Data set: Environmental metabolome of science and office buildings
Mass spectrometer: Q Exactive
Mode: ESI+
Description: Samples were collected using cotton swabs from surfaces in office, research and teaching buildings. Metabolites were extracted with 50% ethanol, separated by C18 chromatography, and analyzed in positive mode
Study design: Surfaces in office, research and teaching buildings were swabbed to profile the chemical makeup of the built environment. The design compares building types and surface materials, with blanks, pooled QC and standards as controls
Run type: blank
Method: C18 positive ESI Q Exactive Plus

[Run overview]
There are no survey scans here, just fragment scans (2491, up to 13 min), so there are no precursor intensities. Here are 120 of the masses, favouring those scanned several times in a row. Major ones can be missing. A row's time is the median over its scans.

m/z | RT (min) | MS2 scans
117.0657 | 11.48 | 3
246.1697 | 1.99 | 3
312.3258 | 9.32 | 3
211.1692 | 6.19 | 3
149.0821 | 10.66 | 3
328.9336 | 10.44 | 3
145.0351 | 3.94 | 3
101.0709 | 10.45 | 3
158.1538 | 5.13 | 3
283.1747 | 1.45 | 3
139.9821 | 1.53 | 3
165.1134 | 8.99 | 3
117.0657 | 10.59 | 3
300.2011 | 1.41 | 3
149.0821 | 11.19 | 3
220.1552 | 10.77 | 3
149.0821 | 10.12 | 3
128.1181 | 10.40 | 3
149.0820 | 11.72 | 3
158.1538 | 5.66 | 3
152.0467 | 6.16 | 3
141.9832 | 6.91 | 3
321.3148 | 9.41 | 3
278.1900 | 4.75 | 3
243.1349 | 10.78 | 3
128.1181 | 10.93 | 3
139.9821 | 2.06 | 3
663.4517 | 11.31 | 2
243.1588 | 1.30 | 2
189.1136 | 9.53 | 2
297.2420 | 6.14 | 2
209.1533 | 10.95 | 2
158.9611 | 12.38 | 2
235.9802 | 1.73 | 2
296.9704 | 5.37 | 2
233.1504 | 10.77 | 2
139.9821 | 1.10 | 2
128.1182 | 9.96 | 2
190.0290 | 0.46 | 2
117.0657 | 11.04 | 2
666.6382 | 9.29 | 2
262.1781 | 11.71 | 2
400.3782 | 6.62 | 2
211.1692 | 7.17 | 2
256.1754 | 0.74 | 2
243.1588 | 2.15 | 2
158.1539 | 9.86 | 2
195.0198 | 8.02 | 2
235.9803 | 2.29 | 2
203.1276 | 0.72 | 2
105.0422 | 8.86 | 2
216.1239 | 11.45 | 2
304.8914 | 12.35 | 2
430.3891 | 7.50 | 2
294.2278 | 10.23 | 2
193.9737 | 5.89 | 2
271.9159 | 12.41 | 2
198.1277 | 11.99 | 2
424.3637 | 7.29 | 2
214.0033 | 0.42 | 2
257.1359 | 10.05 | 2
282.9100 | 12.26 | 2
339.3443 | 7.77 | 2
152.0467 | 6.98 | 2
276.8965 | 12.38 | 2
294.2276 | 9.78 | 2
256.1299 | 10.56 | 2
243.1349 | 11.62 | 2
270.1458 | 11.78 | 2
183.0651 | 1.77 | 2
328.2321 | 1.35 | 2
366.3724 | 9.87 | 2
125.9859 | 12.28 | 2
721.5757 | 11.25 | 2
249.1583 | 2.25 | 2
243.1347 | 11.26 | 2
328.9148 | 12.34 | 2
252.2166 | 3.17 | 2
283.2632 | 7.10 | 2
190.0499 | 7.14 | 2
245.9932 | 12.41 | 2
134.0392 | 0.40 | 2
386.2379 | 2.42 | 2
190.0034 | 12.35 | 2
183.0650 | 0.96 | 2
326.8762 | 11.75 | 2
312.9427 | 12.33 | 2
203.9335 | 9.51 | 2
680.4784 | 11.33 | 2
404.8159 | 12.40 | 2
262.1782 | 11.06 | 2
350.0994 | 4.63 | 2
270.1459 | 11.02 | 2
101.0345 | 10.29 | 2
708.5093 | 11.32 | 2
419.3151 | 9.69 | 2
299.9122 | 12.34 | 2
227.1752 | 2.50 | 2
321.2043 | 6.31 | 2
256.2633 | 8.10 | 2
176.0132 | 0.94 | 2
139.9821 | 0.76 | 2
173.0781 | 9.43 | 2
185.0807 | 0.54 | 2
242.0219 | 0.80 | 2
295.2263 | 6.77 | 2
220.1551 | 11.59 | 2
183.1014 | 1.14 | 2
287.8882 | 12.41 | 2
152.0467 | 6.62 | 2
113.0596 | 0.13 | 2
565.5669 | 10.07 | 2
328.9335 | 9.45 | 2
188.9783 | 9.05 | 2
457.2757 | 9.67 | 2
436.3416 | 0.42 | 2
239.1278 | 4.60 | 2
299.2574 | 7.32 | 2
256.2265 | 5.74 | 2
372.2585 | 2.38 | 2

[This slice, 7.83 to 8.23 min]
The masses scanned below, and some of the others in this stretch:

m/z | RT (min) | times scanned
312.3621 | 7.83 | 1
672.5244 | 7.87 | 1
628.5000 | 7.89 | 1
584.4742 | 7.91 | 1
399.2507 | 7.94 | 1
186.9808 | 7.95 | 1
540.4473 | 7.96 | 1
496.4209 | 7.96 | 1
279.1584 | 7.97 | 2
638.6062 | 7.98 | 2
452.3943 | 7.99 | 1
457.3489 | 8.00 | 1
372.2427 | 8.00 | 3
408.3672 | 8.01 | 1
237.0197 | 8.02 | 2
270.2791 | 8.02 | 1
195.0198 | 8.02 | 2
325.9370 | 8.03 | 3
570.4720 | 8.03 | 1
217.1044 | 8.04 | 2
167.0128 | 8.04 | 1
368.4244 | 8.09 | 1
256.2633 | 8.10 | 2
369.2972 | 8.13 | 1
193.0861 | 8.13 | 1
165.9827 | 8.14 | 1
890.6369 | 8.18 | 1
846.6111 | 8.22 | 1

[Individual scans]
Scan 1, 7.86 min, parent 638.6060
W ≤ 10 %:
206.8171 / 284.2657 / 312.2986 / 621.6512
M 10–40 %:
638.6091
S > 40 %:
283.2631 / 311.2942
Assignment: Tentative composition C40H80NO4+.
Fragment ions: 283.2631: C18H35O2+ | 311.2942: C20H39O2+ | 638.6091: C40H80NO4+ (precursor)

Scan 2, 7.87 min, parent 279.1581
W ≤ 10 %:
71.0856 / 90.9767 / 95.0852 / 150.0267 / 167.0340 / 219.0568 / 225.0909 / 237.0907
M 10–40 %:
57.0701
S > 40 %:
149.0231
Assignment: [M+H]+ of C16H22O4; a weak lead is Dibutyl phthalate, CCCCOC(=O)c1ccccc1C(=O)OCCCC or something close to it. Likely class: Benzene and substituted derivatives.
Fragment ions: 57.0701: C4H9+ | 95.0852: C7H11+ | 149.0231: C8H5O3+ | 167.0340: C8H7O4+

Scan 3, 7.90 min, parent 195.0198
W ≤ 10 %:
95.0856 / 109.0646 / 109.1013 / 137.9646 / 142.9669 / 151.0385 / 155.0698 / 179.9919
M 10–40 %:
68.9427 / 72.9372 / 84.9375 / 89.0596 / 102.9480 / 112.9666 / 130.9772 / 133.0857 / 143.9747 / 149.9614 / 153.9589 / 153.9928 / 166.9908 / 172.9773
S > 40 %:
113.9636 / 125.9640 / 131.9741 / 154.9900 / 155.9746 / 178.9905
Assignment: Likely inorganic or metal-containing ion. This scan alone may not settle the call.

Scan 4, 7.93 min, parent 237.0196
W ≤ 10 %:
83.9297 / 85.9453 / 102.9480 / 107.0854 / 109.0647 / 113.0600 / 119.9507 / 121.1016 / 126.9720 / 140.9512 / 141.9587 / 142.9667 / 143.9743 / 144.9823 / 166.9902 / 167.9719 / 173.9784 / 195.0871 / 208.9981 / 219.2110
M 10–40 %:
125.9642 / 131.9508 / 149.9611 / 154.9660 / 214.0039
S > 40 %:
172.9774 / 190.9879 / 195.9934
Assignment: Likely inorganic or metal-containing ion.

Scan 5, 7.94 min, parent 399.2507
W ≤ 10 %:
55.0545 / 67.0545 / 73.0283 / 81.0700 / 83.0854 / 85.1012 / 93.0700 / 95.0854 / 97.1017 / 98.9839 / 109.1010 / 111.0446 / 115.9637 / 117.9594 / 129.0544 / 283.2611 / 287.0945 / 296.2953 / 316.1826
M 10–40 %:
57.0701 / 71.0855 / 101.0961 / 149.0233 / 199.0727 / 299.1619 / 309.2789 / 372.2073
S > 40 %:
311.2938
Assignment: Likely Tri(butoxyethyl)phosphate, CCCCOCCOP(=O)(OCCOCCCC)OCCOCCCC (C18H39O7P, [M+H]+).

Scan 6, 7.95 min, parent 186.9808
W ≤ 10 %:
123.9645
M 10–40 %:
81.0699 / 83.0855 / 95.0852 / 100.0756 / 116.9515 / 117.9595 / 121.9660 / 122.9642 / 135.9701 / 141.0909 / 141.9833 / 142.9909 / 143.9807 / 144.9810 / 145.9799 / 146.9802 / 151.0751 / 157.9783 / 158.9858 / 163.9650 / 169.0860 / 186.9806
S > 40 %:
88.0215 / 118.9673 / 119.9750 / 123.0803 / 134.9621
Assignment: Likely inorganic or metal-containing ion.

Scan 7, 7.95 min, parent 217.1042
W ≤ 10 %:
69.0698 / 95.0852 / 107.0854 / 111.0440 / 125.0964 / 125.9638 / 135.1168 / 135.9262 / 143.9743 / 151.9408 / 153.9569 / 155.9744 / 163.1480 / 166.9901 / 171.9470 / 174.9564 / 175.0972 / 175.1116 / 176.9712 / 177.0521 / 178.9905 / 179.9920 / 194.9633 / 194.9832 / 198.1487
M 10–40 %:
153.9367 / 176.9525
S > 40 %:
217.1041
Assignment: Tentative composition C8H18NaO5+. This scan alone may not settle the call.

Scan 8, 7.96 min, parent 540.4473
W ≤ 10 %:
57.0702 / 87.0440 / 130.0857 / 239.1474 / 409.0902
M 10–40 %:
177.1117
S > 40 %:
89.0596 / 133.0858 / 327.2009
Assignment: [M+NH4]+ of C28H58O8; a weak lead is CCCCCCCCCCCCCCOCCOCCOCCOCCOCCOCCOCCO or something close to it. Likely class: Organooxygen compounds.
Fragment ions: 327.2009: C14H31O8+

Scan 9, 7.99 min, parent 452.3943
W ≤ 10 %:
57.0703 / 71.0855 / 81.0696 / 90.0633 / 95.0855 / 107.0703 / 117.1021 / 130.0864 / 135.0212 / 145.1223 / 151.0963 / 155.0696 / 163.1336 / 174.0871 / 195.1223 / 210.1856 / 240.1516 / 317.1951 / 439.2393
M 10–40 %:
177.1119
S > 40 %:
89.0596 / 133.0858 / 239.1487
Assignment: Likely CCCCCCCCCCCCCCOCCOCCOCCOCCOCCO or a close isomer (C24H50O6, [M+NH4]+). Likely class: Organooxygen compounds.
Fragment ions: 145.1223: C8H17O2+ | 195.1223: C8H19O5+ | 239.1487: C10H23O6+

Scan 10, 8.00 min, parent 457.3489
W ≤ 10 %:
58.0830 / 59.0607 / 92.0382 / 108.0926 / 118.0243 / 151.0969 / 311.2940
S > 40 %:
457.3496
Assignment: Elutes with scan 9, and together they fit one molecule, C24H50O6, as [M+NH4]+ there and [M+Na]+ here. That would make the ion C24H50NaO6+.

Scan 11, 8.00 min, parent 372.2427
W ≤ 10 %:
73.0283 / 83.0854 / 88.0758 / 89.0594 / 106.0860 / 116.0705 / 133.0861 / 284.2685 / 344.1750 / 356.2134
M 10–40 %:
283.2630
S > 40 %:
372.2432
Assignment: Tentative composition C25H30N3+.

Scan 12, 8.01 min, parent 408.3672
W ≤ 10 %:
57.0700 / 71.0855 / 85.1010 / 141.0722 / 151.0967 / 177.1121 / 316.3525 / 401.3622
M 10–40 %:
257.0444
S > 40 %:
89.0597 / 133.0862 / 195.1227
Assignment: [M+NH4]+ of C22H46O5; a weak lead is 2-[2-[2-(2-tetradecoxyethoxy)ethoxy]ethoxy]ethanol, CCCCCCCCCCCCCCOCCOCCOCCOCCO or something close to it. Likely class: Organooxygen compounds.
Fragment ions: 57.0700: C4H9+ | 71.0855: C5H11+ | 85.1010: C6H13+ | 195.1227: C8H19O5+

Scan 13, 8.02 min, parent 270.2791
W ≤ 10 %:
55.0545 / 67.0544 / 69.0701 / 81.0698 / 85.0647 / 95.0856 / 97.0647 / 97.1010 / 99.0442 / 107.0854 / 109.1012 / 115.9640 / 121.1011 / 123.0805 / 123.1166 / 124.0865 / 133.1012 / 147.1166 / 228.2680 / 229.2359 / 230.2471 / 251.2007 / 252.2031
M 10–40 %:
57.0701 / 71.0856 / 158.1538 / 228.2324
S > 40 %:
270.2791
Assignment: Ion C17H36NO+, likely [M+H]+ of C17H35NO; structure open.
Fragment ions: 55.0545: C4H7+ | 57.0701: C4H9+ | 67.0544: C5H7+ | 69.0701: C5H9+ | 71.0856: C5H11+ | 81.0698: C6H9+ | 85.0647: C5H9O+ | 95.0856: C7H11+ | 97.0647: C6H9O+ | 97.1010: C7H13+ | 107.0854: C8H11+ | 109.1012: C8H13+ | 121.1011: C9H13+ | 123.1166: C9H15+ | 158.1538: C9H20NO+ | 228.2324: C14H30NO+ (C3H6 lost) | 228.2680: C15H34N+ (C2H2O lost) | 230.2471: C14H32NO+ (C3H4 lost) | 270.2791: C17H36NO+ (precursor)

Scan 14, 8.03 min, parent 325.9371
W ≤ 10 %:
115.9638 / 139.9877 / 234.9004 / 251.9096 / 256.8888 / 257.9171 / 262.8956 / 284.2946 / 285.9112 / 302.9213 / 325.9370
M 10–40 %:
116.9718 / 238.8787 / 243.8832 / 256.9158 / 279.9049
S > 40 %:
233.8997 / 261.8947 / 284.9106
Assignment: Likely inorganic or metal-containing ion.

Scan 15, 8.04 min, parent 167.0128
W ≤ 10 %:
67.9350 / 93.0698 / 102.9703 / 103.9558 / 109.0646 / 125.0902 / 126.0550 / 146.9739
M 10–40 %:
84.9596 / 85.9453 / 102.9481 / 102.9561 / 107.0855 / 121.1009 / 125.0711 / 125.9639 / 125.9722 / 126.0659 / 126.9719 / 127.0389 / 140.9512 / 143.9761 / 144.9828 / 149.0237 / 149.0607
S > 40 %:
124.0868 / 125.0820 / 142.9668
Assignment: Likely inorganic or metal-containing ion. This scan alone may not settle the call.

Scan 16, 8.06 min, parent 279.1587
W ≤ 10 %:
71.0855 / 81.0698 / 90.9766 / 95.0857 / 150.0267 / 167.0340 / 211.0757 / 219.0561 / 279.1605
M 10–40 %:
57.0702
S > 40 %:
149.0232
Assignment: [M+H]+ of C16H22O4; best candidate, uncertain: MEHP, CCCCC(CC)COC(=O)c1ccccc1C(=O)O. Likely class: Benzene and substituted derivatives.
Ranked candidates for C16H22O4 [M+H]+: MEHP, CCCCC(CC)COC(=O)c1ccccc1C(=O)O: 0.64 | Octyl hydrogen phthalate, CCCCCCCCOC(=O)c1ccccc1C(=O)O: 0.04 | other: 0.32
Fragment ions: 57.0702: C4H9+ | 95.0857: C7H11+ | 149.0232: C8H5O3+ | 167.0340: C8H7O4+ | 279.1605: C16H23O4+ (precursor)

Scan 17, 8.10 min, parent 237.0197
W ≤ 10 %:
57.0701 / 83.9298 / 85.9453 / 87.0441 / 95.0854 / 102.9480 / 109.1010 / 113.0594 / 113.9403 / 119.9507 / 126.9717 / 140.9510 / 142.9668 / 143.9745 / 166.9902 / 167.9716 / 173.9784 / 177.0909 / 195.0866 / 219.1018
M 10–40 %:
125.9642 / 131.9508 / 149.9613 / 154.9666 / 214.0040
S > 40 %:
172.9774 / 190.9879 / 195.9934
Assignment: Likely inorganic or metal-containing ion.

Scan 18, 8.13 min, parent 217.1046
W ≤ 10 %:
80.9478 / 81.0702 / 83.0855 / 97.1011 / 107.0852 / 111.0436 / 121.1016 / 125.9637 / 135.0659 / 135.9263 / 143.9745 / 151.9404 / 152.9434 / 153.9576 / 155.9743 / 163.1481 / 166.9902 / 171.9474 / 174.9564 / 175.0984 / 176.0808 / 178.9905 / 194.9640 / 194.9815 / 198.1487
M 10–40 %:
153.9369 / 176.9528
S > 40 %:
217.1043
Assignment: Tentative composition C8H18NaO5+. This scan alone may not settle the call.

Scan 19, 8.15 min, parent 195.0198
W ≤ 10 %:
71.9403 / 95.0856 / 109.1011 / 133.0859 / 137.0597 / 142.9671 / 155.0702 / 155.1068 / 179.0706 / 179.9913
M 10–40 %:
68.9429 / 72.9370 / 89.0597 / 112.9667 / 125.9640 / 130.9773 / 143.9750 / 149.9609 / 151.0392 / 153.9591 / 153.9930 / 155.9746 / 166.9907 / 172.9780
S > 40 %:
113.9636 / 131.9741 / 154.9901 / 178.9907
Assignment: Losses from the precursor: C2H7N to 149.9609.

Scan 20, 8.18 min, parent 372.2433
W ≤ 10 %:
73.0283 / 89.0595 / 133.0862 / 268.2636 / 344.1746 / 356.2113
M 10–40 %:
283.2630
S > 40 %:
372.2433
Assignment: Tentative composition C25H30N3+.

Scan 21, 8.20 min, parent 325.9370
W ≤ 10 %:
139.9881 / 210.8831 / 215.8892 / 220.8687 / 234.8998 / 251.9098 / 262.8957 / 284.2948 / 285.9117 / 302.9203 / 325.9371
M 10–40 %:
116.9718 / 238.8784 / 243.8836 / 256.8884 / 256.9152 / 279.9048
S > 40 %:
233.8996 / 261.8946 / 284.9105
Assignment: Likely inorganic or metal-containing ion.

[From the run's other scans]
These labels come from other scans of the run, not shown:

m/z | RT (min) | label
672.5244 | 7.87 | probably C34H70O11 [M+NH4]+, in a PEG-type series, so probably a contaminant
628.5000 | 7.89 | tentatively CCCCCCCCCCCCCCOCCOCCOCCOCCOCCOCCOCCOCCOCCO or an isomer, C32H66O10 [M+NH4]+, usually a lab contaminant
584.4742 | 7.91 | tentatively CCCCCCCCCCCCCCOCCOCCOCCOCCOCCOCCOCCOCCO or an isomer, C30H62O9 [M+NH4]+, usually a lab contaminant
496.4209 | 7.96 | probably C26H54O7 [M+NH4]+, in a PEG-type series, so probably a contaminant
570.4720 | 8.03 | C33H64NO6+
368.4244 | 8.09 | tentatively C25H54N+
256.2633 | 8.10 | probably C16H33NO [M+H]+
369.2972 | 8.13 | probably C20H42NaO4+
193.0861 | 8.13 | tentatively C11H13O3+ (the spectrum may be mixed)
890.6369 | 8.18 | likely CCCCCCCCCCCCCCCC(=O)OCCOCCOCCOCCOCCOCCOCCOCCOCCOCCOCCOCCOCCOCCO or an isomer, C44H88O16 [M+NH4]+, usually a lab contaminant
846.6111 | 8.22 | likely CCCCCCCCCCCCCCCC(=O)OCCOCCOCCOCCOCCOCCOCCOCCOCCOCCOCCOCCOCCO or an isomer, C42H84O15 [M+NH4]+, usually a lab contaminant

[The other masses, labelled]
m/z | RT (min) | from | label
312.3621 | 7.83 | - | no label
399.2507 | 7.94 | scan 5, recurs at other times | likely Tri(butoxyethyl)phosphate, C18H39O7P [M+H]+, usually a lab contaminant (perhaps background, or a peak's tail)
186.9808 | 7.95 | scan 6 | probably an inorganic or metal-containing ion
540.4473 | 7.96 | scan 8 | tentatively CCCCCCCCCCCCCCOCCOCCOCCOCCOCCOCCOCCO or an isomer, C28H58O8 [M+NH4]+, usually a lab contaminant
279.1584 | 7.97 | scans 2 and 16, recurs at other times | tentatively Dibutyl phthalate or an isomer, C16H22O4 [M+H]+, usually a lab contaminant (perhaps background, or a peak's tail)
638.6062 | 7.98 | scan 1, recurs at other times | tentatively C40H80NO4+ (perhaps background, or a peak's tail)
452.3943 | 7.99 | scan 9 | likely CCCCCCCCCCCCCCOCCOCCOCCOCCOCCO or an isomer, C24H50O6 [M+NH4]+, usually a lab contaminant
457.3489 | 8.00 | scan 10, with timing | probably [M+Na]+ of the molecule that gives 452.3943 (likely CCCCCCCCCCCCCCOCCOCCOCCOCCOCCO or an isomer), usually a lab contaminant
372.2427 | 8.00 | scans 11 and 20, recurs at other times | tentatively C25H30N3+ (perhaps background, or a peak's tail)
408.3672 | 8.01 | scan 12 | tentatively 2-[2-[2-(2-tetradecoxyethoxy)ethoxy]ethoxy]ethanol or an isomer, C22H46O5 [M+NH4]+, usually a lab contaminant
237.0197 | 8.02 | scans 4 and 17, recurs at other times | probably an inorganic or metal-containing ion (perhaps background, or a peak's tail)
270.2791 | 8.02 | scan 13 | probably C17H35NO [M+H]+
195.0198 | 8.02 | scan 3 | probably an inorganic or metal-containing ion
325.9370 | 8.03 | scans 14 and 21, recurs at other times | probably an inorganic or metal-containing ion (perhaps background, or a peak's tail)
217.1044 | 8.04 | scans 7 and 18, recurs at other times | tentatively C8H18NaO5+ (perhaps background, or a peak's tail)
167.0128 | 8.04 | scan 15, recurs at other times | probably an inorganic or metal-containing ion (perhaps background, or a peak's tail)
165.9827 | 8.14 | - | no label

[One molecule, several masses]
- At 7.99 min, 2 masses probably come from one molecule, likely CCCCCCCCCCCCCCOCCOCCOCCOCCOCCO or an isomer (C24H50O6), usually a lab contaminant: 452.3943 [M+NH4]+ and 457.3489 [M+Na]+.